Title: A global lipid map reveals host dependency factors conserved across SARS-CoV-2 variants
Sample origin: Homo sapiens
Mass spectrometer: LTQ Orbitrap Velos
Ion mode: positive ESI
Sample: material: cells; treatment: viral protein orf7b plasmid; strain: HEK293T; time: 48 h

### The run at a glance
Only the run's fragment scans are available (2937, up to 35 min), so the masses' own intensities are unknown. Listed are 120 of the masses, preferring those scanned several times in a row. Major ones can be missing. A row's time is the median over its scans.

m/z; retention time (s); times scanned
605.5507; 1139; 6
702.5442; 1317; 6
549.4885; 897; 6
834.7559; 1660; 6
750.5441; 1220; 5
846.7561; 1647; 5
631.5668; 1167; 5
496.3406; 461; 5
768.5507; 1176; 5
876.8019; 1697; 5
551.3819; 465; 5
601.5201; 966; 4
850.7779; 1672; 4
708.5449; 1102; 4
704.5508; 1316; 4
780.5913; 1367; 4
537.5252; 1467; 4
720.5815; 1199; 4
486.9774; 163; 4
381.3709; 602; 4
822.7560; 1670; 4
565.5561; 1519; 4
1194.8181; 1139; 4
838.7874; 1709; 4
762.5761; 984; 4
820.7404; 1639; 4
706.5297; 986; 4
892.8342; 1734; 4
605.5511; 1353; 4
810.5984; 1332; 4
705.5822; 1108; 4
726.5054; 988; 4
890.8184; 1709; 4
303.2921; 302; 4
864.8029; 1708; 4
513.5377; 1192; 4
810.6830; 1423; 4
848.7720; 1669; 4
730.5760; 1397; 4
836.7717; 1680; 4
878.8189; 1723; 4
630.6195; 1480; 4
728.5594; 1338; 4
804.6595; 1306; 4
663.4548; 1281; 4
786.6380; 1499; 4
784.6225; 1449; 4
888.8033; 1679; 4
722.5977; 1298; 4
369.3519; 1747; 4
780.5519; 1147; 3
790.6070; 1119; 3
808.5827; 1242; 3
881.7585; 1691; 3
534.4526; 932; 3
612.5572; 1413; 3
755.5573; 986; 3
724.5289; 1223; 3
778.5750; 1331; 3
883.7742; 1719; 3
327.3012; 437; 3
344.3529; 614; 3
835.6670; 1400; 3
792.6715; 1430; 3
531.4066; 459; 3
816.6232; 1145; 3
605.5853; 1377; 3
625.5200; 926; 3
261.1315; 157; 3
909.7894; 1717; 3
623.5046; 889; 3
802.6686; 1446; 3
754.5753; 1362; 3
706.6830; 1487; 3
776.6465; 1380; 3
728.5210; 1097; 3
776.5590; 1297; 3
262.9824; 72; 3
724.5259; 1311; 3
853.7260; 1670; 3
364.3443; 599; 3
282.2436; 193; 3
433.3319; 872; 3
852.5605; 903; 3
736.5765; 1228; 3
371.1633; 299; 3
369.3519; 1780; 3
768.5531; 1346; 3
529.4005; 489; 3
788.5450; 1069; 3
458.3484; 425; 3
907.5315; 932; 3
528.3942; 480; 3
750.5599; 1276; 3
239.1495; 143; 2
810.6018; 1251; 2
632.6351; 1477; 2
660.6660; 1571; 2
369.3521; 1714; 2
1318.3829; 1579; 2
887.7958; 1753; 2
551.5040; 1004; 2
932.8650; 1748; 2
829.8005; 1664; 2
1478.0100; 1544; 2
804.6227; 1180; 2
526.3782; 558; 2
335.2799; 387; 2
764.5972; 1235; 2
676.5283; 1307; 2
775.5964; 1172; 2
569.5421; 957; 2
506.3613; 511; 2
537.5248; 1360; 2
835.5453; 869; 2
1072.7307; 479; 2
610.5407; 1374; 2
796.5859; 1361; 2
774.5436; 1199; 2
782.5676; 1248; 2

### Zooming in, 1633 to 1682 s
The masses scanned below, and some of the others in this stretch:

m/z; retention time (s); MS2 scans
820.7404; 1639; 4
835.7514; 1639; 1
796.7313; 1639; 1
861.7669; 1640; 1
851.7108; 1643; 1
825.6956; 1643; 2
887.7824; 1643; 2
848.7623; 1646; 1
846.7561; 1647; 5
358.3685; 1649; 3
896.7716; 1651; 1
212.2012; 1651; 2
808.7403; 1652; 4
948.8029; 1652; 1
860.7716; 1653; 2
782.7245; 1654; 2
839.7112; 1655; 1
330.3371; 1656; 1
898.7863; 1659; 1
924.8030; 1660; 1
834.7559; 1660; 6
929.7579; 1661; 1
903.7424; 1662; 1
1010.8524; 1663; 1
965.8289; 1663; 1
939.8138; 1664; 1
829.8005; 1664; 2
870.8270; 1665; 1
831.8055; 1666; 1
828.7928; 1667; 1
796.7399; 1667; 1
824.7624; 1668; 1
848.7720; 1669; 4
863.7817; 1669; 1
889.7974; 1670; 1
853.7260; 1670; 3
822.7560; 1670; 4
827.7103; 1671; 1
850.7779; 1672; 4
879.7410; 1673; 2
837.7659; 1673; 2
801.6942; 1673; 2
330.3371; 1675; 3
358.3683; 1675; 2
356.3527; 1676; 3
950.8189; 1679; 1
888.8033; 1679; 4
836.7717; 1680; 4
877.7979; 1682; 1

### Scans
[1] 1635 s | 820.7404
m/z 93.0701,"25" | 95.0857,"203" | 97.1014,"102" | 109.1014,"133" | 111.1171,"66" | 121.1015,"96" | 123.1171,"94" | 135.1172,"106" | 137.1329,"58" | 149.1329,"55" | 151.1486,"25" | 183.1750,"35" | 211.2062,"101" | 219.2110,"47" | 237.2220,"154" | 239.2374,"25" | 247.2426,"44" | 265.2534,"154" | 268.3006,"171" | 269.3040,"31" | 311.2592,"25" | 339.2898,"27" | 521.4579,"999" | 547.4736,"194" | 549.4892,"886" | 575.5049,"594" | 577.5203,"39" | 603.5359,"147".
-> Lipid: TG 48:2 (C51H94O6, [M+NH4]+). Sum composition; the individual chains are not resolved.
Fragment ions:
- m/z 603.5359 C39H71O4+
- m/z 575.5049 C37H67O4+
- m/z 549.4892 C35H65O4+
- m/z 547.4736 C35H63O4+
- m/z 521.4579 C33H61O4+
- m/z 268.3006 C18H38N+
- m/z 265.2534 C18H33O+
- m/z 247.2426 C18H31+
- m/z 237.2220 C16H29O+
- m/z 219.2110 C16H27+
- m/z 211.2062 C14H27O+
- m/z 149.1329 C11H17+
- m/z 137.1329 C10H17+
- m/z 135.1172 C10H15+
- m/z 123.1171 C9H15+
- m/z 121.1015 C9H13+
- m/z 111.1171 C8H15+
- m/z 109.1014 C8H13+
- m/z 97.1014 C7H13+
- m/z 95.0857 C7H11+

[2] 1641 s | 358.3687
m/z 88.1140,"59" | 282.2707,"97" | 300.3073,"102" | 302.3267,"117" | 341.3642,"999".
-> The ion is C22H48NO2+.

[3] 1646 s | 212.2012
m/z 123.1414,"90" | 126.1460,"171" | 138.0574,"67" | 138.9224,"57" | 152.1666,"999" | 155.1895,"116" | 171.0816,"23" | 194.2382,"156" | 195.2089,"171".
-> Best ion formula, uncertain: C13H26NO+. Much of the strong signal is not assigned to this ion.

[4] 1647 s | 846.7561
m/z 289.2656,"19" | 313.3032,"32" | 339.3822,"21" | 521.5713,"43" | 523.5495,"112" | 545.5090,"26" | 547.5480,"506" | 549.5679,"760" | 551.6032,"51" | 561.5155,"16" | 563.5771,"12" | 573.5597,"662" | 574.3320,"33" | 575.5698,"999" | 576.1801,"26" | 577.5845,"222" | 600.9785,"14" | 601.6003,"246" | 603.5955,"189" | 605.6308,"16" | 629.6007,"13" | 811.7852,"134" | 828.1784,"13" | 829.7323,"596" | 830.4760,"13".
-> Best ion formula, uncertain: C53H100NO6+.

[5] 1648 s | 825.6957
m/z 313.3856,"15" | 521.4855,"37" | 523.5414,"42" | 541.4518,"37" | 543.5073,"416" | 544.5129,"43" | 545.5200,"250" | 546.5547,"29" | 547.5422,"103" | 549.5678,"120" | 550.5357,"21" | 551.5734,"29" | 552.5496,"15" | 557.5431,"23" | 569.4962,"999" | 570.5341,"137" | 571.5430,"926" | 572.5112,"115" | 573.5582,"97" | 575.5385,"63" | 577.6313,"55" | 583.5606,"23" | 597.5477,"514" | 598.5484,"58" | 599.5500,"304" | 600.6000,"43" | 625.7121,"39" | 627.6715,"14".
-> This mass peaks at the same time as that of scan 1, and together they fit one molecule, C51H94O6, as [M+NH4]+ there and [M+Na]+ here. So this ion is probably C51H94NaO6+.

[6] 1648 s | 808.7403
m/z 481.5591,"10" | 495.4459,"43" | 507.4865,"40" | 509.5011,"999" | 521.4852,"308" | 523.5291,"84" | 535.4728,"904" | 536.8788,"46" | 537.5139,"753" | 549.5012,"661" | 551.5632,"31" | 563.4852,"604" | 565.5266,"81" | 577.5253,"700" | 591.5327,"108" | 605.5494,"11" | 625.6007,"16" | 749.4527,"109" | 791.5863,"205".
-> The ion is C50H98NO6+.

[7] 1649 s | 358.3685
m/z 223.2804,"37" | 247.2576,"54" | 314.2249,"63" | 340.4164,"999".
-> The ion is C22H48NO2+. Much of the strong signal is not assigned to this ion.

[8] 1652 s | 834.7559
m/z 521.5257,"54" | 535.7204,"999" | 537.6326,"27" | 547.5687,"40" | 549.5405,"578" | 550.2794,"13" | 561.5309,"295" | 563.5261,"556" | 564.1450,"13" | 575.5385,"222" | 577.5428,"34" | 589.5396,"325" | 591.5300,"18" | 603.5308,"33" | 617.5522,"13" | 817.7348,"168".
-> Best ion formula, uncertain: C52H100NO6+.

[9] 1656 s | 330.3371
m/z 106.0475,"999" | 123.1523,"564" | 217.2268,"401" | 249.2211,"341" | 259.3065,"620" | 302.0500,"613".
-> Likely formula C20H40O2 ([M+NH4]+, ion C20H44NO2+). Much of the strong signal is not assigned to this ion.

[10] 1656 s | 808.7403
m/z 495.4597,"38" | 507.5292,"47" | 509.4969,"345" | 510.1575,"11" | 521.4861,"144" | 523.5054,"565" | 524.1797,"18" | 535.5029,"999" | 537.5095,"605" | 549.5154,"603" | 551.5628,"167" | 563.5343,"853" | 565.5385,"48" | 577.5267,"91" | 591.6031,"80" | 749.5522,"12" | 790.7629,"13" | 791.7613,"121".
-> The ion is C50H98NO6+. A better scan would help confirm this.

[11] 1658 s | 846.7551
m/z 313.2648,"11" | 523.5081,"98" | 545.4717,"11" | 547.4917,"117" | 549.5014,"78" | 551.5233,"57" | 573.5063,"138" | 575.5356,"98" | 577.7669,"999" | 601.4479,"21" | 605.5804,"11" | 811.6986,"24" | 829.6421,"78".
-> Best ion formula, uncertain: C53H100NO6+. Much of the strong signal is not assigned to this ion.

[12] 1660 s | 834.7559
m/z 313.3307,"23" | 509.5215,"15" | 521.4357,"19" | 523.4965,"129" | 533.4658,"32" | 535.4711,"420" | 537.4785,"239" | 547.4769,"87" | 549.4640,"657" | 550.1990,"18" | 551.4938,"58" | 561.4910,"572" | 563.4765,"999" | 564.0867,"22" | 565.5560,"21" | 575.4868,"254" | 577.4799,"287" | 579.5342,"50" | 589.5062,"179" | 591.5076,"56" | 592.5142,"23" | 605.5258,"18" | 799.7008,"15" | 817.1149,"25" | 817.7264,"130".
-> The ion is C52H100NO6+.

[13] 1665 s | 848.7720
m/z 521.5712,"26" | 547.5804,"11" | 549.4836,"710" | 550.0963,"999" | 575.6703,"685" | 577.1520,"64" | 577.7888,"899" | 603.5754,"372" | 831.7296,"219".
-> Best ion formula, uncertain: C53H102NO6+.

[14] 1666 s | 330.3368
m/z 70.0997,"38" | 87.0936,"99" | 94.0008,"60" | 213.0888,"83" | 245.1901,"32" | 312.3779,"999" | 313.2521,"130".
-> Best ion formula, uncertain: C20H44NO2+. Much of the strong signal is not assigned to this ion.

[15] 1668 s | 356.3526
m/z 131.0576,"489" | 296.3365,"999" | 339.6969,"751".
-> Best ion formula, uncertain: C22H46NO2+. Much of the strong signal is not assigned to this ion.

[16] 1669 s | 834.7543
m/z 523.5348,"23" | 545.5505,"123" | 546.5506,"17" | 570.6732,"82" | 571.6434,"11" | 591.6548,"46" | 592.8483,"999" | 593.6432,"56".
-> Best ion formula, uncertain: C52H100NO6+. A better scan would help confirm this. Much of the strong signal is not assigned to this ion.

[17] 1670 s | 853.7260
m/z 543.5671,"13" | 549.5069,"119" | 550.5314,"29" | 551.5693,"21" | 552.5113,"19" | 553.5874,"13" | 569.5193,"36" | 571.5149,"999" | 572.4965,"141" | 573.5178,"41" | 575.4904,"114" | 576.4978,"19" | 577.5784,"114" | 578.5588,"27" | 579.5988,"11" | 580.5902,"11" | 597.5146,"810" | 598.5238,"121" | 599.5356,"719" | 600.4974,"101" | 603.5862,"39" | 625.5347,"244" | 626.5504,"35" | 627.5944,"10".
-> The ion is C53H98NaO6+. A better scan would help confirm this.

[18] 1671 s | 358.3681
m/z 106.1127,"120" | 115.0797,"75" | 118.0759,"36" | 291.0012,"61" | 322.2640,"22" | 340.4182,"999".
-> Best ion formula, uncertain: C22H48NO2+.

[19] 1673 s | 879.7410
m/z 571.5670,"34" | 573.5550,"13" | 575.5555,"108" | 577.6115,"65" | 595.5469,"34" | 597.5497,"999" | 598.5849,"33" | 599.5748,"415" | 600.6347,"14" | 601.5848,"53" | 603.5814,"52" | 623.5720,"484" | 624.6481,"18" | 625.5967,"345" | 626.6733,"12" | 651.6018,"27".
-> The ion is C55H100NaO6+. A better scan would help confirm this.

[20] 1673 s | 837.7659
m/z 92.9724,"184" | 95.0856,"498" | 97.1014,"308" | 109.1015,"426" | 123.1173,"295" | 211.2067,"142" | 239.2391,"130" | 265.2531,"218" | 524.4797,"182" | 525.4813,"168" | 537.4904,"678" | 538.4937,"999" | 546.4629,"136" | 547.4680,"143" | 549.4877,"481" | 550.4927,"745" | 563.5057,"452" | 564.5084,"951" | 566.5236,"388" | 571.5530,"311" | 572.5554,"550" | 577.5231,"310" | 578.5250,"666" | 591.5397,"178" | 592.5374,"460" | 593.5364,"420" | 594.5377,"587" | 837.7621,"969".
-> Best ion formula, uncertain: C51H101N2O6+. Another ion of the same compound would help confirm this.

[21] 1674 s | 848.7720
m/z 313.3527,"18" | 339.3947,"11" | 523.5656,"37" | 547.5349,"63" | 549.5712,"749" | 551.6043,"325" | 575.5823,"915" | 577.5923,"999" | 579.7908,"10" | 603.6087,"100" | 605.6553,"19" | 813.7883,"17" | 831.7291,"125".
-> Best ion formula, uncertain: C53H102NO6+. A better scan would help confirm this.

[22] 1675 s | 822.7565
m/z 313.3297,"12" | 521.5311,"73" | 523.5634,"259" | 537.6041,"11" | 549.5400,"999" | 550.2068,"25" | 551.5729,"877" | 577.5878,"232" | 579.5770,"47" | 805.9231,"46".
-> Best ion formula, uncertain: C51H100NO6+. A better scan would help confirm this.

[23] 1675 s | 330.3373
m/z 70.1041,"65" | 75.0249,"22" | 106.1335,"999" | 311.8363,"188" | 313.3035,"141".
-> The ion is C20H44NO2+. Much of the strong signal is not assigned to this ion.

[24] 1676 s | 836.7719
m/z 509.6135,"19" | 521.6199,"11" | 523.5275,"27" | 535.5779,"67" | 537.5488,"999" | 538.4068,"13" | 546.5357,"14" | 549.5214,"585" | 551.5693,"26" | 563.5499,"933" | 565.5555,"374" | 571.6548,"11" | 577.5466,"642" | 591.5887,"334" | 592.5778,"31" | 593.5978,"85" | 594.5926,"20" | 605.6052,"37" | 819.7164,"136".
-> Best ion formula, uncertain: C52H102NO6+. A better scan would help confirm this.

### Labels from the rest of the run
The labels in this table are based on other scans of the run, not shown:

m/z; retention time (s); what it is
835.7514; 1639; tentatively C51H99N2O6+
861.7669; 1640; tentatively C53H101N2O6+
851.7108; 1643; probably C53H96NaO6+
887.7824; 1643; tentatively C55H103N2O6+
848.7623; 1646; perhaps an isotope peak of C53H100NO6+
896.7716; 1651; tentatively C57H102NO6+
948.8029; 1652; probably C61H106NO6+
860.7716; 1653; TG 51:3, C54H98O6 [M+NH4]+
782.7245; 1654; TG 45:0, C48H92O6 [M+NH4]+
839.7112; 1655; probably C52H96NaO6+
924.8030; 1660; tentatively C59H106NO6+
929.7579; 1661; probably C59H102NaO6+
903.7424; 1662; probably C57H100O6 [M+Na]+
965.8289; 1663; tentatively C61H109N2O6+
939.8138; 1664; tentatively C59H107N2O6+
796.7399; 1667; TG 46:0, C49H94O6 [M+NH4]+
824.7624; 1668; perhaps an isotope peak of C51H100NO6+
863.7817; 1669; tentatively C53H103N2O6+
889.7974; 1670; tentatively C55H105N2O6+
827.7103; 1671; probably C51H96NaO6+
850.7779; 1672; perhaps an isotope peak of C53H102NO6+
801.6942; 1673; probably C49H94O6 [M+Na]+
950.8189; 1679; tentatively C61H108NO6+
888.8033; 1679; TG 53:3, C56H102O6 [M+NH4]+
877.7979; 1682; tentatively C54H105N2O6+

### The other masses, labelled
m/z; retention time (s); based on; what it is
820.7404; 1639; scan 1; TG 48:2, C51H94O6 [M+NH4]+
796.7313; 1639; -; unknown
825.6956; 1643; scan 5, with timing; probably [M+Na]+ of the molecule that gives 820.7404 (TG 48:2)
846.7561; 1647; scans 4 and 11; tentatively C53H100NO6+
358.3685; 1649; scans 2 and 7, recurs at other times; probably C22H48NO2+ (perhaps background, or a peak's tail)
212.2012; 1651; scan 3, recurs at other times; tentatively C13H26NO+ (the spectrum may be mixed) (perhaps background, or a peak's tail)
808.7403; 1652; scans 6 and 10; probably C50H98NO6+
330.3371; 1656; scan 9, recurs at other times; probably C20H40O2 [M+NH4]+ (the spectrum may be mixed) (perhaps background, or a peak's tail)
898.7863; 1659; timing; probably [M+NH4]+ of the molecule that gives 903.7424 (C57H100O6)
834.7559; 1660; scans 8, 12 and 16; tentatively C52H100NO6+
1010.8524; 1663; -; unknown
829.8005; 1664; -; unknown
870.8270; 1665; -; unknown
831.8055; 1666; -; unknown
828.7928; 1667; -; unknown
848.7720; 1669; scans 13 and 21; tentatively C53H102NO6+
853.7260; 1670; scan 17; probably C53H98NaO6+
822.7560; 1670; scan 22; tentatively C51H100NO6+
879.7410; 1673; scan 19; probably C55H100NaO6+
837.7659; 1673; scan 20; tentatively C51H101N2O6+
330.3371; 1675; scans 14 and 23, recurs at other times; tentatively C20H44NO2+ (the spectrum may be mixed) (perhaps background, or a peak's tail)
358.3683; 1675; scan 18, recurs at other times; tentatively C22H48NO2+ (perhaps background, or a peak's tail)
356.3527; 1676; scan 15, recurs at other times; tentatively C22H46NO2+ (the spectrum may be mixed) (perhaps background, or a peak's tail)
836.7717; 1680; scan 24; tentatively C52H102NO6+

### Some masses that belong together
- At 1639 s, 2 masses probably come from one molecule, TG 48:2 (C51H94O6): 820.7404 [M+NH4]+ and 825.6956 [M+Na]+.
- At 1662 s, 2 masses probably come from one molecule, C57H100O6: 903.7424 [M+Na]+ and 898.7863 [M+NH4]+.